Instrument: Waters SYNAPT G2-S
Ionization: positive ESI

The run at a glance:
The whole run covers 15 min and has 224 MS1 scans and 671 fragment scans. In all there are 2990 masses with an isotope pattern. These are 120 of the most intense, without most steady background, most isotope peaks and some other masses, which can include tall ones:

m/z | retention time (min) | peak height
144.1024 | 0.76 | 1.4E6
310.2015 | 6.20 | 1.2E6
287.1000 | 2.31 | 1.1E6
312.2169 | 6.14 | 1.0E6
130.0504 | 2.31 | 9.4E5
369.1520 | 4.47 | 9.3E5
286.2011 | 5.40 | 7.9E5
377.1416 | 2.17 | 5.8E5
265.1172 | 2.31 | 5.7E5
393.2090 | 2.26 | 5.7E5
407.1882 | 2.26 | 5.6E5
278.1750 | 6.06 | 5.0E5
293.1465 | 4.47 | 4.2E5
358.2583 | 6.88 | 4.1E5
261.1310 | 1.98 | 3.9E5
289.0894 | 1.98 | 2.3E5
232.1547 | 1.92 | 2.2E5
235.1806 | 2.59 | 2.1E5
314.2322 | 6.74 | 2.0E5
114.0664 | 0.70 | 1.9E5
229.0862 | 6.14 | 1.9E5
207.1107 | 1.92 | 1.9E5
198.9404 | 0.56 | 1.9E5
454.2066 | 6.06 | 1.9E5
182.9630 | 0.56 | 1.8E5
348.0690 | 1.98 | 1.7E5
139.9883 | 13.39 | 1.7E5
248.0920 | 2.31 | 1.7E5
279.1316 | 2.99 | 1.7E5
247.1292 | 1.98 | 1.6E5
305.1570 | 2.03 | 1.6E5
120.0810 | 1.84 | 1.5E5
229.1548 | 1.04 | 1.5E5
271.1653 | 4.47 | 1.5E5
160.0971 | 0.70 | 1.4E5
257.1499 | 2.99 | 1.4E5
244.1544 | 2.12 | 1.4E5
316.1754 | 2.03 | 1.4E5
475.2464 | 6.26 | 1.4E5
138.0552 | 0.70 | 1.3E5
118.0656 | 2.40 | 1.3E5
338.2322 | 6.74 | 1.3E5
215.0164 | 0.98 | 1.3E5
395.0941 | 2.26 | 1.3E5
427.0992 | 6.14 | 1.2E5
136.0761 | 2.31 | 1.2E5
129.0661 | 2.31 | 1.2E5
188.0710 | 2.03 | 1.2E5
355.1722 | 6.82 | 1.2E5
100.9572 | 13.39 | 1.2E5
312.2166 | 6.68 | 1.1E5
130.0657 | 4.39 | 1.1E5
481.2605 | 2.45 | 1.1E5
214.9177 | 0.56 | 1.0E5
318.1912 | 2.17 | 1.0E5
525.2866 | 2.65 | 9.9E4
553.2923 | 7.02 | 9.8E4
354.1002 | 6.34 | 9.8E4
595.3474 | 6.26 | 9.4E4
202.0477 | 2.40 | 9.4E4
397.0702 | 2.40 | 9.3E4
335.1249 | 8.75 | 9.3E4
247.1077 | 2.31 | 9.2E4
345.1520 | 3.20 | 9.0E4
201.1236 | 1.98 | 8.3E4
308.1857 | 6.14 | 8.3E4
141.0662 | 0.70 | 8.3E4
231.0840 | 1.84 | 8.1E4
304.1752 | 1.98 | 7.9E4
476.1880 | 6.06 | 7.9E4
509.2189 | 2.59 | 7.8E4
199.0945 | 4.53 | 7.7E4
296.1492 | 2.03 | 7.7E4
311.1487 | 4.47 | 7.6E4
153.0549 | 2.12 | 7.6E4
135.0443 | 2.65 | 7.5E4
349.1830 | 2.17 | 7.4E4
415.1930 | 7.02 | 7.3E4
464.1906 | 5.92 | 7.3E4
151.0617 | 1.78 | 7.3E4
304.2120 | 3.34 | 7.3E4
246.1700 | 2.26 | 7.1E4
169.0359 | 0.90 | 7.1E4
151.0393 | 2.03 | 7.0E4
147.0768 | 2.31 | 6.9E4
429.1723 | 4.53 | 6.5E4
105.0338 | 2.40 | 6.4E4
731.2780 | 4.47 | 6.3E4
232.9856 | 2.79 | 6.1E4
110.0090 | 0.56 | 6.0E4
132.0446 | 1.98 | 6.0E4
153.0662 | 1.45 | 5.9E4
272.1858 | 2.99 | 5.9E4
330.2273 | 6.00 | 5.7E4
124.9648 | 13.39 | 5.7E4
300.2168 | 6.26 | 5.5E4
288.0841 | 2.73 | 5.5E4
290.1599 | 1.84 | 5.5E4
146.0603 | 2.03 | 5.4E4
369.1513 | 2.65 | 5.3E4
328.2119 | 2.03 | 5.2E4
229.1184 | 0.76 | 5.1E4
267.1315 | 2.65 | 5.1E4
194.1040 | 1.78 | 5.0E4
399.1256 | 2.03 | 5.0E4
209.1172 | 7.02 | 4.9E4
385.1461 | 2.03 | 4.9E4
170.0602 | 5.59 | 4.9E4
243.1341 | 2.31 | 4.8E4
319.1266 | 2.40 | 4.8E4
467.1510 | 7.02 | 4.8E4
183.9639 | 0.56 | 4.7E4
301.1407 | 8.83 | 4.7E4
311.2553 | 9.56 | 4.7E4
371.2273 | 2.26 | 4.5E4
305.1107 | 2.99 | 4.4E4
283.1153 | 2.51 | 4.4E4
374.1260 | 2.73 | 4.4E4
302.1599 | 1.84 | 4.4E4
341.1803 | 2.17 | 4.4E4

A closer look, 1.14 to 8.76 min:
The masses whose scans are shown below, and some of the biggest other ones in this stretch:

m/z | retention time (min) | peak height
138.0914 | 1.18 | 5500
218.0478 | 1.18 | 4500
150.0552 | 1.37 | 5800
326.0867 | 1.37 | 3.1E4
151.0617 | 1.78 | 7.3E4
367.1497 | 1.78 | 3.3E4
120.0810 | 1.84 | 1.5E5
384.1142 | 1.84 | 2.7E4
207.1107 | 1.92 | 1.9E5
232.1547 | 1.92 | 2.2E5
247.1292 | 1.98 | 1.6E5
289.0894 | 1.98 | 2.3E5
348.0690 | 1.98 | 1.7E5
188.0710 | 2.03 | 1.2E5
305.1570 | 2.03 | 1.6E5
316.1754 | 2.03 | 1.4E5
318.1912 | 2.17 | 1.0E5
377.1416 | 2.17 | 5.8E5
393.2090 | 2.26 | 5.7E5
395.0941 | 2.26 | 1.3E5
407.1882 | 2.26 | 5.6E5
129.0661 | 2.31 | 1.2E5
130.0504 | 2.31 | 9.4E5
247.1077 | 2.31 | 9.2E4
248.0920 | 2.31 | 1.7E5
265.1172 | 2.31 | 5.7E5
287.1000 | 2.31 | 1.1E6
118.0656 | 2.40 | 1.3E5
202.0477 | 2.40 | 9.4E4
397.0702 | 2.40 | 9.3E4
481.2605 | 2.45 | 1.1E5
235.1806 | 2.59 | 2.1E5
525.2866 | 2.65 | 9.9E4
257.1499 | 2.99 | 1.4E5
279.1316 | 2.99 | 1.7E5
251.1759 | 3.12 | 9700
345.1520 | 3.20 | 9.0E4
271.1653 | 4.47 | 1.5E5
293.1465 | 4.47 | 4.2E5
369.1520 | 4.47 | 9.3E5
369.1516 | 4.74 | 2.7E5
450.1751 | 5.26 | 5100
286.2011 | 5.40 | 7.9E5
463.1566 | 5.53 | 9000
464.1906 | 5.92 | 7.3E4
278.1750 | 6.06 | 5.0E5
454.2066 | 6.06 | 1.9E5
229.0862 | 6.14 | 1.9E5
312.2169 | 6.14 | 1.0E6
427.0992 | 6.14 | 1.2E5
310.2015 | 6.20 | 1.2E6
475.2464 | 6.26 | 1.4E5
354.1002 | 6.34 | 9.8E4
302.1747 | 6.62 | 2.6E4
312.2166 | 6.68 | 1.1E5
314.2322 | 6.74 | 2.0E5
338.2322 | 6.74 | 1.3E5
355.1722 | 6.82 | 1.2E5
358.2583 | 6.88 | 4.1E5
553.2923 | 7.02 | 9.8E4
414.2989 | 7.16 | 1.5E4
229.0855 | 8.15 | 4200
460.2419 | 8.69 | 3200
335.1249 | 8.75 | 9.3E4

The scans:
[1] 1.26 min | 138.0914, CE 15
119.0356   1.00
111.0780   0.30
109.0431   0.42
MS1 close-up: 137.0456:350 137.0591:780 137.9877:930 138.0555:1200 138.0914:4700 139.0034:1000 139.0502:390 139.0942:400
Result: Tentative composition C8H12NO+. Some main peaks are unassigned, so the spectrum may be mixed.

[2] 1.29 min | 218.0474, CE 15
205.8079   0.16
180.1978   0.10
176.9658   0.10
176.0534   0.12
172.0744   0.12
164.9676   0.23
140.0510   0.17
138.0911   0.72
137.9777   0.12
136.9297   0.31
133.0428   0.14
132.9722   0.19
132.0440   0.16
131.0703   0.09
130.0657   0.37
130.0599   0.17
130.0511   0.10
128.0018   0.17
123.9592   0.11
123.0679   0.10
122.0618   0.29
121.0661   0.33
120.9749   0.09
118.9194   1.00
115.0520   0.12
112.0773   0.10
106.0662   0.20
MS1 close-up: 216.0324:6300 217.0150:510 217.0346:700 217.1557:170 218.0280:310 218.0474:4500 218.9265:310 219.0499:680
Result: Neutral losses: SO3 to 138.0911. Fragments with one fitting formula: 130.0657 C9H8N+, 106.0662 C7H8N+.

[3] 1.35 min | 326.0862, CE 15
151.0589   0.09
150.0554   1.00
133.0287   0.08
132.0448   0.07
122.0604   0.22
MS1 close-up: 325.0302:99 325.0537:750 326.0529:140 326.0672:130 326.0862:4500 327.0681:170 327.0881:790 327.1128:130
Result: Ion C14H16NO8+, likely [M+H]+ of C14H15NO8; structure open.
Peaks:
- 150.0554 C8H8NO2+ loss of C6H8O6
- 133.0287 C8H5O2+ loss of C6H11NO6
- 132.0448 C8H6NO+ loss of C6H10O7
- 122.0604 C7H8NO+

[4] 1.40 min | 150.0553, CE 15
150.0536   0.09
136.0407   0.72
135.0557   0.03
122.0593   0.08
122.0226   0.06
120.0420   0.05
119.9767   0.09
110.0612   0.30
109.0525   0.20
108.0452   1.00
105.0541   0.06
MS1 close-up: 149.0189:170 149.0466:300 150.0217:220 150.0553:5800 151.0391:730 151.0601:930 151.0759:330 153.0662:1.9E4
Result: Appears at about the same time as scan 3, whose fragments include this mass, so it may be a piece formed before the scan. Going by this scan only: Composition C8H8NO2+; not identified further.
Peaks:
- 150.0536 precursor
- 136.0407 C7H6NO2+ loss of CH2
- 122.0593 C7H8NO+ loss of CO
- 122.0226 C6H4NO2+ loss of C2H4
- 108.0452 C6H6NO+ loss of C2H2O

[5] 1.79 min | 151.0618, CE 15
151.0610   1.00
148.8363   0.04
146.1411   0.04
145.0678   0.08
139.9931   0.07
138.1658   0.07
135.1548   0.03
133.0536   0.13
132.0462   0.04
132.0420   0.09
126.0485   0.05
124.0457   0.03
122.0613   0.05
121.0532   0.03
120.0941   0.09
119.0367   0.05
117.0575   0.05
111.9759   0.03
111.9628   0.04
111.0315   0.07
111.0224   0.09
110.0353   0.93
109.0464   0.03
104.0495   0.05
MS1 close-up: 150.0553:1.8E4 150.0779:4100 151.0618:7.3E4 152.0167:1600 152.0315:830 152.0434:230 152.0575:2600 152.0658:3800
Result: Composition C6H7N4O+; not identified further.
Peaks:
- 151.0610 precursor
- 119.0367 C5H3N4+ loss of CH4O
- 110.0353 C4H4N3O+ loss of C2H3N

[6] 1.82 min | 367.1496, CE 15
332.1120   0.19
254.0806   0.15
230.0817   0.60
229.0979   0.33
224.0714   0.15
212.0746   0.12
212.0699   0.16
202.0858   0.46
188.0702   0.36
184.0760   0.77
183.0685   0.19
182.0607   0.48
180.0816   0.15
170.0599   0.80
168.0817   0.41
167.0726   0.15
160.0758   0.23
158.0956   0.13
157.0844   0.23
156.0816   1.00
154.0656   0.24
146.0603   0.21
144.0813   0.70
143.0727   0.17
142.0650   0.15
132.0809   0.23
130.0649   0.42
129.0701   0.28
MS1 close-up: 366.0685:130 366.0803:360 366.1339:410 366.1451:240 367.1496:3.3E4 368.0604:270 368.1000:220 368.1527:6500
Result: Formula C17H22N2O7, ion [M+H]+. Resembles 1-beta-D-Glucopyranosyl-L-tryptophan (NC(Cc1cn(C2OC(CO)C(O)C(O)C2O)c2ccccc12)C(=O)O) but not peak for peak; possibly an isomer.
Peaks:
- 332.1120 C17H18NO6+ loss of H2O + NH3
- 230.0817 C13H12NO3+ loss of C4H11NO4
- 229.0979 C13H13N2O2+ loss of C4H10O5
- 202.0858 C12H12NO2+ loss of C5H11NO5
- 188.0702 C11H10NO2+ loss of C6H13NO5
- 184.0760 C12H10NO+ loss of C5H13NO6
- 182.0607 C12H8NO+
- 180.0816 C13H10N+
- 170.0599 C11H8NO+ loss of C6H15NO6
- 168.0817 C12H10N+ loss of C5H13NO7
- 160.0758 C10H10NO+
- 158.0956 C11H12N+
- 156.0816 C11H10N+
- 146.0603 C9H8NO+
- 144.0813 C10H10N+
- 132.0809 C9H10N+
- 130.0649 C9H8N+
- 129.0701 C10H9+

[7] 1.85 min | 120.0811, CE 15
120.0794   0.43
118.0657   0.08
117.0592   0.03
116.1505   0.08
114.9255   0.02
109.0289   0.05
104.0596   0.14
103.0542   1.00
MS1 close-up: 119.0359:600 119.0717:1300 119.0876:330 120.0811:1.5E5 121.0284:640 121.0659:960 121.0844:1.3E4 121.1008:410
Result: Composition C8H10N+; not identified further.
Peaks:
- 103.0542 C8H7+ loss of NH3

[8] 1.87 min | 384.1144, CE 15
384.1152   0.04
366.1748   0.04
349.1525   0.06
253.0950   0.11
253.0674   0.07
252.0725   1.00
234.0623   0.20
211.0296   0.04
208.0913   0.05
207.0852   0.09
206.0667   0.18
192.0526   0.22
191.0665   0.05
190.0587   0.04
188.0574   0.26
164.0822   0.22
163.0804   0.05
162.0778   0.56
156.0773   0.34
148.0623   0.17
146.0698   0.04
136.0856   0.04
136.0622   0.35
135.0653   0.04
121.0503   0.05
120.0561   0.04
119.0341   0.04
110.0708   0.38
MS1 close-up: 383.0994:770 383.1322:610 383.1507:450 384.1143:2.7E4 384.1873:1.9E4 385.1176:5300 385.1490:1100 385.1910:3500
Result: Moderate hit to S-N6-succinyladenosine, O=C(O)CC(Nc1ncnc2c1ncn2C1OC(CO)C(O)C1O)C(=O)O; C14H17N5O8 as [M+H]+. The formula is firmer than the structure.
Peaks:
- 384.1152 precursor
- 252.0725 C9H10N5O4+ loss of C5H8O4
- 192.0526 C7H6N5O2+ loss of C7H12O6
- 188.0574 C8H6N5O+ loss of C6H12O7
- 162.0778 C7H8N5+
- 148.0623 C6H6N5+
- 136.0622 C5H6N5+

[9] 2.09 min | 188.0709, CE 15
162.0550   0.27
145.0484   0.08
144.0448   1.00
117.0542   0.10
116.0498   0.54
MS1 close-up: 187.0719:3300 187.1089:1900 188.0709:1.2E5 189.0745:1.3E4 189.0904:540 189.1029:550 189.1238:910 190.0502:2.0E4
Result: Composition C11H10NO2+; not identified further. Likely class: Indoles and derivatives.
Peaks:
- 162.0550 C9H8NO2+ loss of C2H2
- 144.0448 C9H6NO+ loss of C2H4O
- 116.0498 C8H6N+ loss of C3H4O2

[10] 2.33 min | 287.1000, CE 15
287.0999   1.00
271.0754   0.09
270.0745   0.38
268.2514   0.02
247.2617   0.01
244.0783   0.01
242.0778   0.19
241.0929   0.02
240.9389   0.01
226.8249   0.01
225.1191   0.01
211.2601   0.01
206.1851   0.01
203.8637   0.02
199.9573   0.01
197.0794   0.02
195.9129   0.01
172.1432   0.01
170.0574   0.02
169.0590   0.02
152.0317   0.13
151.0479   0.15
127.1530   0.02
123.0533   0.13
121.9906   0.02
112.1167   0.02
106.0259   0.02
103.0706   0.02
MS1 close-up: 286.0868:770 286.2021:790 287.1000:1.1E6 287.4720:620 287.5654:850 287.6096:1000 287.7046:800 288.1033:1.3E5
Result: Phenylacetylglutamine, NC(=O)CCC(NC(=O)Cc1ccccc1)C(=O)O; C13H16N2O4, [M+Na]+. No standard was run.
Structure candidates for C13H16N2O4 [M+Na]+, most likely first:
- 0.90 Phenylacetylglutamine, NC(=O)CCC(NC(=O)Cc1ccccc1)C(=O)O
- 0.10 not listed
Peaks:
- 287.0999 precursor
- 270.0745 C13H13NNaO4+ loss of NH3
- 242.0778 C12H13NNaO3+ loss of CH3NO
- 241.0929 C12H14N2NaO2+ loss of CH2O2
- 170.0574 C9H9NNaO+ loss of C4H7NO3
- 169.0590 C5H10N2NaO3+ loss of C8H6O
- 152.0317 C5H7NNaO3+ loss of C8H9NO
- 151.0479 C5H8N2NaO2+ loss of C8H8O2
- 123.0533 C4H8N2NaO+ loss of C9H8O3
- 106.0259 C4H5NNaO+ loss of C9H11NO3

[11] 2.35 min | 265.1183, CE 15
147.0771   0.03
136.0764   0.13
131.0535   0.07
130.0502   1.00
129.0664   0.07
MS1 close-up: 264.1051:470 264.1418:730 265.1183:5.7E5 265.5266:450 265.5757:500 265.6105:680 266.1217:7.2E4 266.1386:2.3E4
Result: Appears at about the same time as scan 10, and together they fit one molecule, C13H16N2O4, as [M+Na]+ there and [M+H]+ here. Phenylacetylglutamine, NC(=O)CCC(NC(=O)Cc1ccccc1)C(=O)O; C13H16N2O4, [M+H]+. No standard was run.
Structure candidates for C13H16N2O4 [M+H]+, most likely first:
- 0.94 Phenylacetylglutamine, NC(=O)CCC(NC(=O)Cc1ccccc1)C(=O)O
- 0.06 not listed
Peaks:
- 136.0764 C8H10NO+ loss of C5H7NO3
- 130.0502 C5H8NO3+ loss of C8H9NO
- 129.0664 C5H9N2O2+ loss of C8H8O2

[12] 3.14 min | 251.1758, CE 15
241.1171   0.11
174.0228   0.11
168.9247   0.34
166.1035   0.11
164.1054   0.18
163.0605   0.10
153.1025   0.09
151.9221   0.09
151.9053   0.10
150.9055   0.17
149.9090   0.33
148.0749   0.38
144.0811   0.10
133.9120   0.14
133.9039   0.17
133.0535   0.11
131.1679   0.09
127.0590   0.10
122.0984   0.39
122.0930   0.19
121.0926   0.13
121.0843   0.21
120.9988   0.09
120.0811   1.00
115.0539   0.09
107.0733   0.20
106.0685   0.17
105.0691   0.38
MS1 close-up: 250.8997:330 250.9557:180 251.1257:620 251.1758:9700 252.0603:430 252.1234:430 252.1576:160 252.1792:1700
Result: Tentative composition C14H23N2O2+. Some main peaks are unassigned, so the spectrum may be mixed.

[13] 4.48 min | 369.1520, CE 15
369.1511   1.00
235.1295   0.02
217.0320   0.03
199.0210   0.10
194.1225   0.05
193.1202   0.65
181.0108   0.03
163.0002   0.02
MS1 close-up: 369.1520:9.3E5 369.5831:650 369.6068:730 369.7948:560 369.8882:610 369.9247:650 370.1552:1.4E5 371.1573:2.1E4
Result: Ion C16H26NaO8+, likely [M+Na]+ of C16H26O8; structure open.
Peaks:
- 369.1511 precursor
- 217.0320 C6H10NaO7+ loss of C10H16O
- 199.0210 C6H8NaO6+ loss of C10H18O2
- 193.1202 C10H18NaO2+ loss of C6H8O6
- 181.0108 C6H6NaO5+ loss of C10H20O3

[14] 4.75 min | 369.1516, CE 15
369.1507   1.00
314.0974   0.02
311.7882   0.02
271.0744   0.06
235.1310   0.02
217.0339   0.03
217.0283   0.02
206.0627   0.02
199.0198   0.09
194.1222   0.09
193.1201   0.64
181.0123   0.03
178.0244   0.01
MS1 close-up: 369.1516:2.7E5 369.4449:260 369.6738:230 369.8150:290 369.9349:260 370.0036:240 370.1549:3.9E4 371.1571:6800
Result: Ion C16H26NaO8+, likely [M+Na]+ of C16H26O8; structure open.
Peaks:
- 369.1507 precursor
- 193.1201 C10H18NaO2+ loss of C6H8O6

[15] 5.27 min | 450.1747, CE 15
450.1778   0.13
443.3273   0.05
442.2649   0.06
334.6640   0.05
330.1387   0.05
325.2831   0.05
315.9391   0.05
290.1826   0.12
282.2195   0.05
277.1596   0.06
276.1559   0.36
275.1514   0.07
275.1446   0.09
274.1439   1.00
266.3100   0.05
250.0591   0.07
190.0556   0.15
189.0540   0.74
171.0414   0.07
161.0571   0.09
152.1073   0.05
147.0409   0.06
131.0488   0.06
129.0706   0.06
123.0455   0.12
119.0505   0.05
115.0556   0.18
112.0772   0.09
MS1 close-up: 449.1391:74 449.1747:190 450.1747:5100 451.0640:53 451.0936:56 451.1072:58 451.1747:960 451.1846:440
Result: Ion C22H28NO9+, likely [M+H]+ of C22H27NO9; structure open. Likely class: Organooxygen compounds.
Structure candidates for C22H27NO9 [M+H]+, most likely first:
- 0.17 O=C(O)C1OC(Oc2cc(C=CC=CC(=O)N3CCCCC3)ccc2O)C(O)C(O)C1O
- 0.06 O=C(O)C1OC(Oc2ccc(C=CC=CC(=O)N3CCCCC3)cc2O)C(O)C(O)C1O (in silico)
- 0.77 not listed
Peaks:
- 450.1778 precursor
- 274.1439 C16H20NO3+ loss of C6H8O6
- 189.0540 C11H9O3+
- 152.1073 C9H14NO+
- 131.0488 C9H7O+
- 129.0706 C10H9+
- 123.0455 C7H7O2+
- 119.0505 C8H7O+
- 115.0556 C9H7+
- 112.0772 C6H10NO+

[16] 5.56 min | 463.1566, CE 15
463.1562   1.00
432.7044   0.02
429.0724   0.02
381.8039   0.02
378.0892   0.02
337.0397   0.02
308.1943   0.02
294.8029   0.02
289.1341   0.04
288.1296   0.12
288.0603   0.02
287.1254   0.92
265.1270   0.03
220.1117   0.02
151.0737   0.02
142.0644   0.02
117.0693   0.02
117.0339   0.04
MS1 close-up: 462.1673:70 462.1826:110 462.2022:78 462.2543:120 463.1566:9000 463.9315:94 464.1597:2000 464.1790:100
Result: Ion C21H28NaO10+, likely [M+Na]+ of C21H28O10; structure open.
Structure candidates for C21H28O10 [M+Na]+, most likely first:
- 0.44 gamma-CEHC glucuronide, Cc1c(OC2OC(C(=O)O)C(O)C(O)C2O)cc2c(c1C)OC(C)(CCC(=O)O)CC2
- 0.56 not listed
Peaks:
- 463.1562 precursor
- 287.1254 C15H20NaO4+ loss of C6H8O6

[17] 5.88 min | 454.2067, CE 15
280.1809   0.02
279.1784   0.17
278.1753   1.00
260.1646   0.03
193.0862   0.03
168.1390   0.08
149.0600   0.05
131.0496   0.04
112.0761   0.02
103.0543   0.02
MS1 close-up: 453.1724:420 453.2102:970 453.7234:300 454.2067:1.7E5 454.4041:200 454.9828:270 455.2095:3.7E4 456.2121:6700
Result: Ion C22H32NO9+, likely [M+H]+ of C22H31NO9; structure open. Likely class: Organooxygen compounds.
Structure candidates for C22H31NO9 [M+H]+, most likely first:
- 0.08 O=C(O)C1OC(Oc2cc(CCCCC(=O)N3CCCCC3)ccc2O)C(O)C(O)C1O (in silico)
- 0.08 O=C(O)C1OC(Oc2ccc(CCCCC(=O)N3CCCCC3)cc2O)C(O)C(O)C1O (in silico)
- 0.84 not listed
Peaks:
- 278.1753 C16H24NO3+ loss of C6H8O6
- 168.1390 C10H18NO+
- 149.0600 C9H9O2+
- 131.0496 C9H7O+

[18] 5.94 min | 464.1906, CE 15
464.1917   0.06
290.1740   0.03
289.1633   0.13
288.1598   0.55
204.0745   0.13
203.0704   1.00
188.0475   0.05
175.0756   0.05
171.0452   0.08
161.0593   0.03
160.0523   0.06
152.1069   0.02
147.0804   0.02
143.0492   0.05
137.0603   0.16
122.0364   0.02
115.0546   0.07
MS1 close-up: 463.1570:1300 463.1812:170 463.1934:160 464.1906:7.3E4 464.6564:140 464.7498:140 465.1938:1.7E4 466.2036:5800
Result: Ion C23H30NO9+, likely [M+H]+ of C23H29NO9; structure open. Likely class: Organooxygen compounds.
Structure candidates for C23H29NO9 [M+H]+, most likely first:
- 0.21 COc1cc(C=CC=CC(=O)N2CCCCC2)ccc1OC1OC(C(=O)O)C(O)C(O)C1O (in silico)
- 0.03 COc1ccc(C=CC=CC(=O)N2CCCCC2)cc1OC1OC(C(=O)O)C(O)C(O)C1O (in silico)
- 0.76 not listed
Peaks:
- 464.1917 precursor
- 288.1598 C17H22NO3+ loss of C6H8O6
- 203.0704 C12H11O3+
- 175.0756 C11H11O2+
- 171.0452 C11H7O2+
- 143.0492 C10H7O+
- 137.0603 C8H9O2+
- 115.0546 C9H7+

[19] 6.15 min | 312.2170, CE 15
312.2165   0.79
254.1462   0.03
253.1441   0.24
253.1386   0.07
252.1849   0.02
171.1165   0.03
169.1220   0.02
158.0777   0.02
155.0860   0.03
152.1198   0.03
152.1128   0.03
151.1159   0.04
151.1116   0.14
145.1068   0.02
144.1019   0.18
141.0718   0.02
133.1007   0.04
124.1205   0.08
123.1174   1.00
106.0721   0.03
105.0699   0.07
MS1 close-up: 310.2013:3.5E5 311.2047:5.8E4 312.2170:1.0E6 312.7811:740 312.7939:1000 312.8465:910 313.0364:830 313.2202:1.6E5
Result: Composition C17H30NO4+; not identified further.
Structure candidates for C17H29NO4 [M+H]+, most likely first:
- 0.23 CC(C)=CCCC(C)=CC(=O)OC(CC(=O)[O-])C[N+](C)(C)C
- 0.77 not listed
Peaks:
- 312.2165 precursor
- 253.1441 C14H21O4+ loss of C3H9N
- 151.1116 C10H15O+ loss of C7H15NO3
- 144.1019 C7H14NO2+ loss of C10H16O2
- 133.1007 C10H13+ loss of C7H17NO4
- 123.1174 C9H15+ loss of C8H15NO4
- 105.0699 C8H9+

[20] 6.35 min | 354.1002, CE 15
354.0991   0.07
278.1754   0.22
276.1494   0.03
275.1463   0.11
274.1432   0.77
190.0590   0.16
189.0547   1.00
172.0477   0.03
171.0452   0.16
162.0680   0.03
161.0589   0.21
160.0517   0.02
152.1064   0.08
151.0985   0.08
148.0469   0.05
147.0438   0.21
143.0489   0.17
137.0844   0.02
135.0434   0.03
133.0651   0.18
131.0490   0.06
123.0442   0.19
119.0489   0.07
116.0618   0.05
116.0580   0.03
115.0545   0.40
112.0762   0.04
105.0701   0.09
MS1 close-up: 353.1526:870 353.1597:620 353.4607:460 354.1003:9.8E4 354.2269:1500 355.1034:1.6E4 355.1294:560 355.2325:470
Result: Ion C16H20NO6S+, likely [M+H]+ of C16H19NO6S; structure open.
Structure candidates for C16H19NO6S [M+H]+, most likely first:
- 0.10 O=C(C=CC=Cc1ccc(O)c(OS(=O)(=O)O)c1)N1CCCCC1 (in silico)
- 0.08 O=C(C=CC=Cc1ccc(OS(=O)(=O)O)c(O)c1)N1CCCCC1 (in silico)
- 0.82 not listed
Peaks:
- 354.0991 precursor
- 274.1432 C16H20NO3+ loss of SO3
- 189.0547 C11H9O3+ loss of C5H11NO3S
- 171.0452 C11H7O2+ loss of C5H13NO4S
- 161.0589 C10H9O2+ loss of C6H11NO4S
- 152.1064 C9H14NO+
- 147.0438 C9H7O2+
- 143.0489 C10H7O+
- 133.0651 C9H9O+
- 131.0490 C9H7O+
- 123.0442 C7H7O2+
- 119.0489 C8H7O+
- 115.0545 C9H7+
- 112.0762 C6H10NO+
- 105.0701 C8H9+

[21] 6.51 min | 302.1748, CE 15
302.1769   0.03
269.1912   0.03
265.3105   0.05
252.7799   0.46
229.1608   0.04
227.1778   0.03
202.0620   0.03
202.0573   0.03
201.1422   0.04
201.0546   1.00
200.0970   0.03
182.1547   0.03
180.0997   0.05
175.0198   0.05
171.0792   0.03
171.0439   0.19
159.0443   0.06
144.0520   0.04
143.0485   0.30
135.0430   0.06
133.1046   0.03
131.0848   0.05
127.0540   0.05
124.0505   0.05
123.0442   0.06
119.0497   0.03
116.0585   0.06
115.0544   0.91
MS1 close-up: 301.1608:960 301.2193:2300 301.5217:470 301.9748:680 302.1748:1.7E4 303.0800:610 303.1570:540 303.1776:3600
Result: Composition C18H24NO3+; not identified further. Likely class: Benzodioxoles.
Peaks:
- 302.1769 precursor
- 229.1608 C16H21O+ loss of C2H3NO2
- 201.0546 C12H9O3+ loss of C6H15N
- 171.0439 C11H7O2+ loss of C7H17NO
- 159.0443 C10H7O2+ loss of C8H17NO
- 143.0485 C10H7O+ loss of C8H17NO2
- 135.0430 C8H7O2+ loss of C10H17NO
- 131.0848 C10H11+ loss of C8H13NO3
- 127.0540 C10H7+ loss of C8H17NO3
- 123.0442 C7H7O2+ loss of C11H17NO
- 115.0544 C9H7+ loss of C9H17NO3

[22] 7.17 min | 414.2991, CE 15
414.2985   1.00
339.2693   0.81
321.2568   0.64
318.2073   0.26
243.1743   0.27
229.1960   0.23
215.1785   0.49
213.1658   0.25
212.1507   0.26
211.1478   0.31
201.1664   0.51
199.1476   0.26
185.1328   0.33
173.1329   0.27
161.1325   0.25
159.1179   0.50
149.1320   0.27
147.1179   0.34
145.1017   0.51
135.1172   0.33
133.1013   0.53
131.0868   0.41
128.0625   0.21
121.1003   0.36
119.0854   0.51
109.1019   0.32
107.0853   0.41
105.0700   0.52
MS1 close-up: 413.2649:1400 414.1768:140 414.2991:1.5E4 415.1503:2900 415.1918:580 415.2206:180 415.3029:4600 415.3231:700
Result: Composition C26H40NO3+; not identified further. Likely class: Steroids and steroid derivatives.
Peaks:
- 414.2985 precursor
- 339.2693 C24H35O+ loss of C2H5NO2
- 321.2568 C24H33+ loss of C2H7NO3
- 318.2073 C19H28NO3+ loss of C7H12
- 243.1743 C17H23O+ loss of C9H17NO2
- 229.1960 C17H25+ loss of C9H15NO3
- 215.1785 C16H23+ loss of C10H17NO3
- 213.1658 C16H21+
- 211.1478 C16H19+
- 199.1476 C15H19+
- 185.1328 C14H17+
- 173.1329 C13H17+
- 161.1325 C12H17+
- 159.1179 C12H15+
- 149.1320 C11H17+
- 147.1179 C11H15+
- 145.1017 C11H13+
- 135.1172 C10H15+
- 133.1013 C10H13+
- 131.0868 C10H11+
- 121.1003 C9H13+
- 119.0854 C9H11+
- 109.1019 C8H13+
- 107.0853 C8H11+
- 105.0700 C8H9+

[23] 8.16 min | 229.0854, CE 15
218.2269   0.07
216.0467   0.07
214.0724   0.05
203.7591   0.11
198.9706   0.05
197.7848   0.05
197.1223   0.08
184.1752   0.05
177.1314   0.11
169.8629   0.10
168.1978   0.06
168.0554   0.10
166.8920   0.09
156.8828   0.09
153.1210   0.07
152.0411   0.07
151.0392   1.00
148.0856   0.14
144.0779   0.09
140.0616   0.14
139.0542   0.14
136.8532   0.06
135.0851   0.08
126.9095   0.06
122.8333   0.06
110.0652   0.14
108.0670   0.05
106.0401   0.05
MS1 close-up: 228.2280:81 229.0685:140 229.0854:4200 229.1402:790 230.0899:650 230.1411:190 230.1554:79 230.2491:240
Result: Composition C14H13O3+; not identified further.
Peaks:
- 151.0392 C8H7O3+ loss of C6H6
- 139.0542 C11H7+ loss of C3H6O3

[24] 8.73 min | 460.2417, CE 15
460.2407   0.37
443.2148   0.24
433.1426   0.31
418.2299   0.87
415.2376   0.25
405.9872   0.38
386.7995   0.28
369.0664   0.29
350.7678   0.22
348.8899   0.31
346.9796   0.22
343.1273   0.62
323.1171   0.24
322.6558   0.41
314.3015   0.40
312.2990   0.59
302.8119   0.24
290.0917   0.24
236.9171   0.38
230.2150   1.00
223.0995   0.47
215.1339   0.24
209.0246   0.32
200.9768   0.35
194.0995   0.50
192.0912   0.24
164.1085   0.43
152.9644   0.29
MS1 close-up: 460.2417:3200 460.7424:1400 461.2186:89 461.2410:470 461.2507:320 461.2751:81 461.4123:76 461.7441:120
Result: Neutral losses: NH3 to 443.2148, C2H2O to 418.2299.

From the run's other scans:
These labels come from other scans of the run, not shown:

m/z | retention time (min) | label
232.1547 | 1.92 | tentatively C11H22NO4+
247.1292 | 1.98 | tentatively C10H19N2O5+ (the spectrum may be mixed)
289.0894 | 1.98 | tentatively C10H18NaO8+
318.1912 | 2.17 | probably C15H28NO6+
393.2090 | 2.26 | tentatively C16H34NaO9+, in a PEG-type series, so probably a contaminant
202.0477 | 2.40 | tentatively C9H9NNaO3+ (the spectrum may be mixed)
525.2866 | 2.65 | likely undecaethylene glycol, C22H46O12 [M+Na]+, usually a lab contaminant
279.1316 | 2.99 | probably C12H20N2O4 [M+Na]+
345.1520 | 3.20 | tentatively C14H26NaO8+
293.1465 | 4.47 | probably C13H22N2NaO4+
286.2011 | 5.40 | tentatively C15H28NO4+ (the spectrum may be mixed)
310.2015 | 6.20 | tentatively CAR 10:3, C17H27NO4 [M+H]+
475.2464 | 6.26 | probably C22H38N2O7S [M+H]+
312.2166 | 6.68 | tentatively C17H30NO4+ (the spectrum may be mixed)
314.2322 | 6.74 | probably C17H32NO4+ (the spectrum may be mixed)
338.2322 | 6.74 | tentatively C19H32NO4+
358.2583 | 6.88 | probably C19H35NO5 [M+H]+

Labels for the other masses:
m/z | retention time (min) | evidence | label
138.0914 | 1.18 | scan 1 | tentatively C8H12NO+ (the spectrum may be mixed)
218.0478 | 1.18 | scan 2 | unknown
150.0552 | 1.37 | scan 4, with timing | C8H8NO2+, probably an in-source fragment of the molecule that gives 326.0867 (C14H15NO8)
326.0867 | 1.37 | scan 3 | probably C14H15NO8 [M+H]+
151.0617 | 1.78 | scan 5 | C6H7N4O+
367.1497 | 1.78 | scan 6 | tentatively 1-beta-D-Glucopyranosyl-L-tryptophan or an isomer, C17H22N2O7 [M+H]+
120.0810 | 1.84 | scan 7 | C8H10N+
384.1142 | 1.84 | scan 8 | tentatively S-N6-succinyladenosine or an isomer, C14H17N5O8 [M+H]+
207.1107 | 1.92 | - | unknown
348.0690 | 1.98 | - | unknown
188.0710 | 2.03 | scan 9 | C11H10NO2+
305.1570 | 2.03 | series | probably a PEG-type polymer or detergent, one of a series with steps of C2H4O
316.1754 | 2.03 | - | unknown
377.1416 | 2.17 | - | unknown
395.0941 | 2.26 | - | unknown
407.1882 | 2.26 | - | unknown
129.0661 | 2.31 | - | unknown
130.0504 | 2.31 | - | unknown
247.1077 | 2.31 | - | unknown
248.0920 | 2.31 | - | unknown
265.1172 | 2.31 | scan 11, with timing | probably [M+H]+ of the molecule that gives 287.1000 (Phenylacetylglutamine)
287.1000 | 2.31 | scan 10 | Phenylacetylglutamine, C13H16N2O4 [M+Na]+
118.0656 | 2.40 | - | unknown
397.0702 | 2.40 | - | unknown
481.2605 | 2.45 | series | probably a PEG-type polymer or detergent, one of a series with steps of C2H4O
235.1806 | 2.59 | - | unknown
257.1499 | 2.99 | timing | probably [M+H]+ of the molecule that gives 279.1316 (C12H20N2O4)
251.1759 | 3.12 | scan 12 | tentatively C14H23N2O2+ (the spectrum may be mixed)
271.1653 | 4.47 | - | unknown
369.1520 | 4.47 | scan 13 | probably C16H26O8 [M+Na]+
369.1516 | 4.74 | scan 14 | probably C16H26O8 [M+Na]+
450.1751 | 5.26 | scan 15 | probably C22H27NO9 [M+H]+
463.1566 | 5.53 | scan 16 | probably C21H28O10 [M+Na]+
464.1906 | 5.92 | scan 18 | probably C23H29NO9 [M+H]+
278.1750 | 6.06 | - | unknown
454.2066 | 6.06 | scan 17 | probably C22H31NO9 [M+H]+
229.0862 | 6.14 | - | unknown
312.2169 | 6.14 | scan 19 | C17H30NO4+
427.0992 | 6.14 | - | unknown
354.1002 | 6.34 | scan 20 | probably C16H19NO6S [M+H]+
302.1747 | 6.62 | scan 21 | C18H24NO3+
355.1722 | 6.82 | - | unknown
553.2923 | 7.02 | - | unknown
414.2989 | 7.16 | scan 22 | C26H40NO3+
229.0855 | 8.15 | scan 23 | C14H13O3+
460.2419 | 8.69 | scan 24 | unknown
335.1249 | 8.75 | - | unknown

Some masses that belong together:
- At 1.37 min, 2 masses probably come from one molecule, C14H15NO8: 326.0867 [M+H]+ and 150.0552 fragment.
- At 2.31 min, 2 masses probably come from one molecule, Phenylacetylglutamine (C13H16N2O4): 287.1000 [M+Na]+ and 265.1172 [M+H]+.
- At 2.99 min, 2 masses probably come from one molecule, C12H20N2O4: 279.1316 [M+Na]+ and 257.1499 [M+H]+.